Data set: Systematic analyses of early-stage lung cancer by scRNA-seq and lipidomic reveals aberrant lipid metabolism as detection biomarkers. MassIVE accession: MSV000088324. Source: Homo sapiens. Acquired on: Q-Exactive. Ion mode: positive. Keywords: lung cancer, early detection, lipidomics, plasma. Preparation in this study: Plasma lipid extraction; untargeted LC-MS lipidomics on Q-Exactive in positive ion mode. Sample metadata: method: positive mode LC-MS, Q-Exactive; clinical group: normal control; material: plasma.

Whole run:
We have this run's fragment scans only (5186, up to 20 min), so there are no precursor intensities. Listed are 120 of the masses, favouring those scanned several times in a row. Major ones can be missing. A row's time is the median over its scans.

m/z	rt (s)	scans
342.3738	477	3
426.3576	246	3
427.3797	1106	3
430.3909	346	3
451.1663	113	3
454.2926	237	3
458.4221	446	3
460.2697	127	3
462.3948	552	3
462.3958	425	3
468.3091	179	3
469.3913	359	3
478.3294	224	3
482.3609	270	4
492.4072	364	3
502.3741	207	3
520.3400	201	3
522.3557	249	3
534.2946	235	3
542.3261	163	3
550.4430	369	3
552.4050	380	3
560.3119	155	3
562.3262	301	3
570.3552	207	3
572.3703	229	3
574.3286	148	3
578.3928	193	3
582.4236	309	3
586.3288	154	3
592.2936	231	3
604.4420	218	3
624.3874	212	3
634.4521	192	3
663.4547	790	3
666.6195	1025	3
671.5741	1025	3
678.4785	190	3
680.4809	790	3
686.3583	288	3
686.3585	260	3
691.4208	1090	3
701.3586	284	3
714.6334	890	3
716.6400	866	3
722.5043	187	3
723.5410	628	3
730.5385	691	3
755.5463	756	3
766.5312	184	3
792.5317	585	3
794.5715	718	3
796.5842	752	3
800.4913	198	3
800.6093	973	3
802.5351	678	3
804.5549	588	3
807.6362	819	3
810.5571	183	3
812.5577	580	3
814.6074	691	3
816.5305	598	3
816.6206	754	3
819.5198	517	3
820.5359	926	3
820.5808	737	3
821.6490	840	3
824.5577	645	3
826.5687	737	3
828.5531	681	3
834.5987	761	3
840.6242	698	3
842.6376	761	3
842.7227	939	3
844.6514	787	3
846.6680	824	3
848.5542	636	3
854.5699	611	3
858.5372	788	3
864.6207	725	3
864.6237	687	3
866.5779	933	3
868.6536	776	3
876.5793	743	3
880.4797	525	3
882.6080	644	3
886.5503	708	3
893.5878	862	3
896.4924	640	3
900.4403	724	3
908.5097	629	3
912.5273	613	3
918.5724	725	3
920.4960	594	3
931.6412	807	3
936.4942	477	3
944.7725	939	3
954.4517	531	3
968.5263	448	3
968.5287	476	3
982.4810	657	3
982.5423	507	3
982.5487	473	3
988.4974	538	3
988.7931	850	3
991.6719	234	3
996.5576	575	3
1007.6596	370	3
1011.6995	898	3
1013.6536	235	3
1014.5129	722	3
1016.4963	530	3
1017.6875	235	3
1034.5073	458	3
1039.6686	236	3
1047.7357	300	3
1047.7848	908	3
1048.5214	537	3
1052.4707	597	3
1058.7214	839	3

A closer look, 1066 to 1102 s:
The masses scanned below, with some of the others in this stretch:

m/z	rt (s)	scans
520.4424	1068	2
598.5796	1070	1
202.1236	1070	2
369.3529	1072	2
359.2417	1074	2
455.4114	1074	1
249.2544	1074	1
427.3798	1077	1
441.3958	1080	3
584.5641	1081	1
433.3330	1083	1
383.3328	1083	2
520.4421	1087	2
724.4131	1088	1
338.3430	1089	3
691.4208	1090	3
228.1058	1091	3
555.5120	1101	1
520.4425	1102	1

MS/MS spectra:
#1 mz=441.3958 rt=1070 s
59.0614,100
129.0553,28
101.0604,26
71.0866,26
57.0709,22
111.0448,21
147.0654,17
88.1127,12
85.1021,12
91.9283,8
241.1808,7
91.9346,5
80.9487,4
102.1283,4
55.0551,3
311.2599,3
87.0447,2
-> C27H53O4+; most likely C27H52O4 as [M+H]+. No structure assigned. (p = 0.90).
Peaks:
- 241.1808: C14H25O3+
- 147.0654: C6H11O4+
- 129.0553: C6H9O3+
- 111.0448: C6H7O2+
- 101.0604: C5H9O2+
- 85.1021: C6H13+
- 71.0866: C5H11+
- 57.0709: C4H9+
Chance of each structure for C27H52O4 [M+H]+:
- CCCCCCCCCCCCCOC(=O)CCCCC(=O)OCCCCCCCC (in silico): 0.14
- other: 0.86

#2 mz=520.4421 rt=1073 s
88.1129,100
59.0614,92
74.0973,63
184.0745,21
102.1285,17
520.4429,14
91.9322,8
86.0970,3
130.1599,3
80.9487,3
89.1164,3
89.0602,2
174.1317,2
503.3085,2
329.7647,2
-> Small ions: 102.1285 C6H16N+, 88.1129 C5H14N+, 74.0973 C4H12N+, 59.0614 C2H7N2+.

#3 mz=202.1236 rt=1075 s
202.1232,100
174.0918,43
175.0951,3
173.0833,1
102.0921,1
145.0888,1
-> [M+H]+ of C13H15NO; best candidate, uncertain: 6-ethoxy-2,4-dimethylquinoline, CCOc1ccc2nc(C)cc(C)c2c1. (p = 0.66).
Peaks:
- 202.1232: C13H16NO+ precursor
- 174.0918: C11H12NO+ loss of C2H4
Chance of each structure for C13H15NO [M+H]+:
- 6-ethoxy-2,4-dimethylquinoline, CCOc1ccc2nc(C)cc(C)c2c1: 0.66
- other: 0.34

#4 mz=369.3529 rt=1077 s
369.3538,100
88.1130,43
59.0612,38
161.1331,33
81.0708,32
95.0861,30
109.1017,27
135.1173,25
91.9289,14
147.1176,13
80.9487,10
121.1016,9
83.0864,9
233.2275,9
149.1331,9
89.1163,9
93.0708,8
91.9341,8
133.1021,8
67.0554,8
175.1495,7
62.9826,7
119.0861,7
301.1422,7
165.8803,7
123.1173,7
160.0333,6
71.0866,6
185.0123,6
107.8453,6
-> Best ion formula, uncertain: C27H45+. (p = 0.78). Likely class: Steroids and steroid derivatives.
Peaks:
- 369.3538: C27H45+ precursor
- 233.2275: C17H29+
- 175.1495: C13H19+
- 161.1331: C12H17+
- 149.1331: C11H17+
- 147.1176: C11H15+
- 135.1173: C10H15+
- 133.1021: C10H13+
- 123.1173: C9H15+
- 121.1016: C9H13+
- 119.0861: C9H11+
- 109.1017: C8H13+
- 95.0861: C7H11+
- 93.0708: C7H9+
- 83.0864: C6H11+
- 81.0708: C6H9+
- 71.0866: C5H11+
- 67.0554: C5H7+

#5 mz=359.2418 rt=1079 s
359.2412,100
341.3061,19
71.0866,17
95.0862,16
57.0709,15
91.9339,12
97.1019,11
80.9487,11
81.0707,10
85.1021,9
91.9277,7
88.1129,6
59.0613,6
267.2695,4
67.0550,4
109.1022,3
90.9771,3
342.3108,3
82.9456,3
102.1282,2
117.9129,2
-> C17H36NaO6+; most likely C17H36O6 as [M+Na]+. No structure assigned. Another ion of the same compound would help confirm this. (p = 0.88).
Peaks:
- 359.2412: C17H36NaO6+ precursor
- 109.1022: C8H13+
- 97.1019: C7H13+
- 95.0862: C7H11+
- 85.1021: C6H13+
- 81.0707: C6H9+
- 71.0866: C5H11+
- 67.0550: C5H7+
- 57.0709: C4H9+

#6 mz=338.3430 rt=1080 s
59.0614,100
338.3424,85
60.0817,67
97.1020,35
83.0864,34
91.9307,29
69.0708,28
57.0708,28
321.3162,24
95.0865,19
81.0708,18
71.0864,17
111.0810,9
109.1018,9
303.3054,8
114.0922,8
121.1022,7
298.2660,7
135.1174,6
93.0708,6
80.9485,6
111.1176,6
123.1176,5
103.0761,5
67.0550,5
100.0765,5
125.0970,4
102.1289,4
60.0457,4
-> C22H44NO+; most likely C22H43NO as [M+H]+. No structure assigned. (p = 0.81).
Peaks:
- 338.3424: C22H44NO+ precursor
- 321.3162: C22H41O+ loss of NH3
- 303.3054: C22H39+ loss of H2O + NH3
- 135.1174: C10H15+
- 125.0970: C8H13O+
- 123.1176: C9H15+
- 121.1022: C9H13+
- 114.0922: C6H12NO+
- 111.1176: C8H15+
- 111.0810: C7H11O+
- 109.1018: C8H13+
- 102.1289: C6H16N+
- 100.0765: C5H10NO+
- 97.1020: C7H13+
- 95.0865: C7H11+
- 93.0708: C7H9+
- 83.0864: C6H11+
- 81.0708: C6H9+
- 71.0864: C5H11+
- 69.0708: C5H9+
- 67.0550: C5H7+
- 60.0817: C3H10N+
- 60.0457: C2H6NO+
- 57.0708: C4H9+

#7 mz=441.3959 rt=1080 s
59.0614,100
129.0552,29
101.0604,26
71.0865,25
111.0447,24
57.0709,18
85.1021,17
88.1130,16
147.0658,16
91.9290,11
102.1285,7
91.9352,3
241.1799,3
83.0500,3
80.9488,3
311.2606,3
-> C27H53O4+; most likely C27H52O4 as [M+H]+. No structure assigned. (p = 0.90). Likely class: Fatty Acyls.
Peaks:
- 147.0658: C6H11O4+
- 129.0552: C6H9O3+
- 111.0447: C6H7O2+
- 101.0604: C5H9O2+
- 85.1021: C6H13+
- 71.0865: C5H11+
- 57.0709: C4H9+
Chance of each structure for C27H52O4 [M+H]+:
- CCCCCCCCCCCCCOC(=O)CCCCC(=O)OCCCCCCCC (in silico): 0.14
- other: 0.86

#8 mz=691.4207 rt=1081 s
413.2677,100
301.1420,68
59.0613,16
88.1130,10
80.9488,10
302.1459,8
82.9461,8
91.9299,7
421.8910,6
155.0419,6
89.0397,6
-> C40H60NaO8+; most likely C40H60O8 as [M+Na]+. No structure assigned. A better scan would help confirm this. (p = 0.75).
Peaks:
- 413.2677: C24H38NaO4+
- 301.1420: C16H22NaO4+
- 89.0397: C7H5+
Chance of each structure for C40H60O8 [M+Na]+:
- CCC(C)C(=O)c1c(O)c(CC=C(C)C)c(O)c(C(CCCCC(C)C)c2c(O)c(CC=C(C)C)c(O)c(C(O)C(C)CC)c2O)c1O (in silico): 0.13
- other: 0.87

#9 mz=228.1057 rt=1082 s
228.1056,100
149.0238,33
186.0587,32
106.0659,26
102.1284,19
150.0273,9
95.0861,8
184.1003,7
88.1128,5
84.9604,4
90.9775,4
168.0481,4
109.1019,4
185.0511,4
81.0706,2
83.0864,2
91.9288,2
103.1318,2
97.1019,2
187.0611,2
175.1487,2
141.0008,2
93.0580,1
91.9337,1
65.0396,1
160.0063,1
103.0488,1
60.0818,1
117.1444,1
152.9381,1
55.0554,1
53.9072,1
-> Best ion formula, uncertain: C11H18NO2S+. This spectrum alone may not be enough to confirm it. (p = 0.76).
Peaks:
- 228.1056: C11H18NO2S+ precursor
- 186.0587: C8H12NO2S+ loss of C3H6
- 168.0481: C8H10NOS+ loss of C3H8O
- 141.0008: C6H5O2S+ loss of C5H13N
- 109.1019: C8H13+
- 106.0659: C7H8N+
- 97.1019: C7H13+
- 95.0861: C7H11+
- 88.1128: C5H14N+
- 83.0864: C6H11+
- 81.0706: C6H9+

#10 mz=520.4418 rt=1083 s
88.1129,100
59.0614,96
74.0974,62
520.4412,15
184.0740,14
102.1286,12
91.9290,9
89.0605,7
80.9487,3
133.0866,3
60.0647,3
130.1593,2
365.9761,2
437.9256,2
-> Small ions: 102.1286 C6H16N+, 89.0605 C4H9O2+, 88.1129 C5H14N+, 74.0974 C4H12N+, 59.0614 C2H7N2+.

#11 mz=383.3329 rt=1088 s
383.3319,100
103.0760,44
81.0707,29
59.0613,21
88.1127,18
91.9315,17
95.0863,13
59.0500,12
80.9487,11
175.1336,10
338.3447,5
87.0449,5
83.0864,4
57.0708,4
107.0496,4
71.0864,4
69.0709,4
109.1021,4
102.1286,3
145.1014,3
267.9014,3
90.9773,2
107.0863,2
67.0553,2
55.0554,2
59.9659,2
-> Small ions: 109.1021 C8H13+, 107.0863 C8H11+, 102.1286 C6H16N+, 95.0863 C7H11+, 88.1127 C5H14N+, 87.0449 C4H7O2+, 83.0864 C6H11+, 81.0707 C6H9+, 71.0864 C5H11+, 69.0709 C5H9+, 59.0613 C2H7N2+, 59.0500 C3H7O+, 57.0708 C4H9+.

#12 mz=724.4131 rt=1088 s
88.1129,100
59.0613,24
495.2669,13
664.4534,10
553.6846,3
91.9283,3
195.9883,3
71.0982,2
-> Small ions: 88.1129 C5H14N+, 59.0613 C2H7N2+.

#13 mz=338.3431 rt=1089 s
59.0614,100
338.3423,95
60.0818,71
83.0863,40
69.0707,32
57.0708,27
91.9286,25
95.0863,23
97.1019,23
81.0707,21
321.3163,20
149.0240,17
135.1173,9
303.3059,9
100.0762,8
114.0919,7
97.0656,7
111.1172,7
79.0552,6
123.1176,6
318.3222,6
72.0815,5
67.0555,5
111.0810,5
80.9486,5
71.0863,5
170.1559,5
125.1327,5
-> C22H44NO+; most likely C22H43NO as [M+H]+. No structure assigned. (p = 0.80).
Peaks:
- 338.3423: C22H44NO+ precursor
- 321.3163: C22H41O+ loss of NH3
- 303.3059: C22H39+ loss of H2O + NH3
- 170.1559: C10H20NO+
- 135.1173: C10H15+
- 125.1327: C9H17+
- 123.1176: C9H15+
- 114.0919: C6H12NO+
- 111.1172: C8H15+
- 111.0810: C7H11O+
- 100.0762: C5H10NO+
- 97.1019: C7H13+
- 97.0656: C6H9O+
- 95.0863: C7H11+
- 83.0863: C6H11+
- 81.0707: C6H9+
- 79.0552: C6H7+
- 72.0815: C4H10N+
- 71.0863: C5H11+
- 69.0707: C5H9+
- 67.0555: C5H7+
- 60.0818: C3H10N+
- 57.0708: C4H9+

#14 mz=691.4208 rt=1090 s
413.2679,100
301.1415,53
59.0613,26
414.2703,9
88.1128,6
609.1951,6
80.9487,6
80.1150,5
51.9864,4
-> C40H60NaO8+; most likely C40H60O8 as [M+Na]+. No structure assigned. A better scan would help confirm this. (p = 0.73).
Peaks:
- 301.1415: C16H22NaO4+
Chance of each structure for C40H60O8 [M+Na]+:
- CCC(C)C(=O)c1c(O)c(CC=C(C)C)c(O)c(C(CCCCC(C)C)c2c(O)c(CC=C(C)C)c(O)c(C(O)C(C)CC)c2O)c1O (in silico): 0.13
- other: 0.87

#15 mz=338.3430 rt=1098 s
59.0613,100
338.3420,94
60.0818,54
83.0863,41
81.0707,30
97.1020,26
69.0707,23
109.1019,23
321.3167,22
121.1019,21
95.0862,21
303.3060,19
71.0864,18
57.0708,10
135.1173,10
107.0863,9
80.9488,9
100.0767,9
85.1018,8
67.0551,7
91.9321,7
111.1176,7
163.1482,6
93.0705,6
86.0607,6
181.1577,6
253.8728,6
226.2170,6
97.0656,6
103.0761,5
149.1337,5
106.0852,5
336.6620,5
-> C22H44NO+; most likely C22H43NO as [M+H]+. No structure assigned. (p = 0.75).
Peaks:
- 338.3420: C22H44NO+ precursor
- 321.3167: C22H41O+ loss of NH3
- 303.3060: C22H39+ loss of H2O + NH3
- 226.2170: C14H28NO+
- 163.1482: C12H19+
- 149.1337: C11H17+
- 135.1173: C10H15+
- 121.1019: C9H13+
- 111.1176: C8H15+
- 109.1019: C8H13+
- 107.0863: C8H11+
- 100.0767: C5H10NO+
- 97.1020: C7H13+
- 97.0656: C6H9O+
- 95.0862: C7H11+
- 93.0705: C7H9+
- 86.0607: C4H8NO+
- 85.1018: C6H13+
- 83.0863: C6H11+
- 81.0707: C6H9+
- 71.0864: C5H11+
- 69.0707: C5H9+
- 67.0551: C5H7+
- 60.0818: C3H10N+
- 57.0708: C4H9+

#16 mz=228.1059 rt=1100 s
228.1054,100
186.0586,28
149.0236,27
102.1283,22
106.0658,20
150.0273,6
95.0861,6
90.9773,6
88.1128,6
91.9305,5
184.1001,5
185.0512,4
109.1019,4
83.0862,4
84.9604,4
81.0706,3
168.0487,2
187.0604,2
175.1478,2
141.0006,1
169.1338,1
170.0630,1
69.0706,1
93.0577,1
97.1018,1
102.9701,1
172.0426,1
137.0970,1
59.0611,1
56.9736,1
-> Best ion formula, uncertain: C11H18NO2S+. This spectrum alone may not be enough to confirm it. (p = 0.71).
Peaks:
- 228.1054: C11H18NO2S+ precursor
- 186.0586: C8H12NO2S+ loss of C3H6
- 168.0487: C8H10NOS+ loss of C3H8O
- 141.0006: C6H5O2S+ loss of C5H13N
- 109.1019: C8H13+
- 106.0658: C7H8N+
- 95.0861: C7H11+
- 88.1128: C5H14N+
- 83.0862: C6H11+
- 81.0706: C6H9+
- 69.0706: C5H9+

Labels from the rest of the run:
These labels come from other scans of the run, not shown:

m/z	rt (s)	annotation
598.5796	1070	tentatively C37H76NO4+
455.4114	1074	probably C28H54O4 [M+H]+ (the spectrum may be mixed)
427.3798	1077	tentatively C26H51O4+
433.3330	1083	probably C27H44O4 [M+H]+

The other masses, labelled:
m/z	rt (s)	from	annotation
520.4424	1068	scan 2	unknown
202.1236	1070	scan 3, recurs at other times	tentatively 6-ethoxy-2,4-dimethylquinoline, C13H15NO [M+H]+ (perhaps background, or a peak's tail)
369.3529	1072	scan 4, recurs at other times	tentatively C27H45+ (perhaps background, or a peak's tail)
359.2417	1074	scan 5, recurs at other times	probably C17H36O6 [M+Na]+ (perhaps background, or a peak's tail)
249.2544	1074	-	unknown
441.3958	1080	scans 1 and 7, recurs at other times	probably C27H52O4 [M+H]+ (perhaps background, or a peak's tail)
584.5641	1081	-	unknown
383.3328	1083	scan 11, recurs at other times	unknown (perhaps background, or a peak's tail)
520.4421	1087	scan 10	unknown
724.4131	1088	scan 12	unknown
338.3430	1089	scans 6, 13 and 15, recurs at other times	probably C22H43NO [M+H]+ (perhaps background, or a peak's tail)
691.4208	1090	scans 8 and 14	probably C40H60O8 [M+Na]+
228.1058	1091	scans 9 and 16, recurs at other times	tentatively C11H18NO2S+ (perhaps background, or a peak's tail)
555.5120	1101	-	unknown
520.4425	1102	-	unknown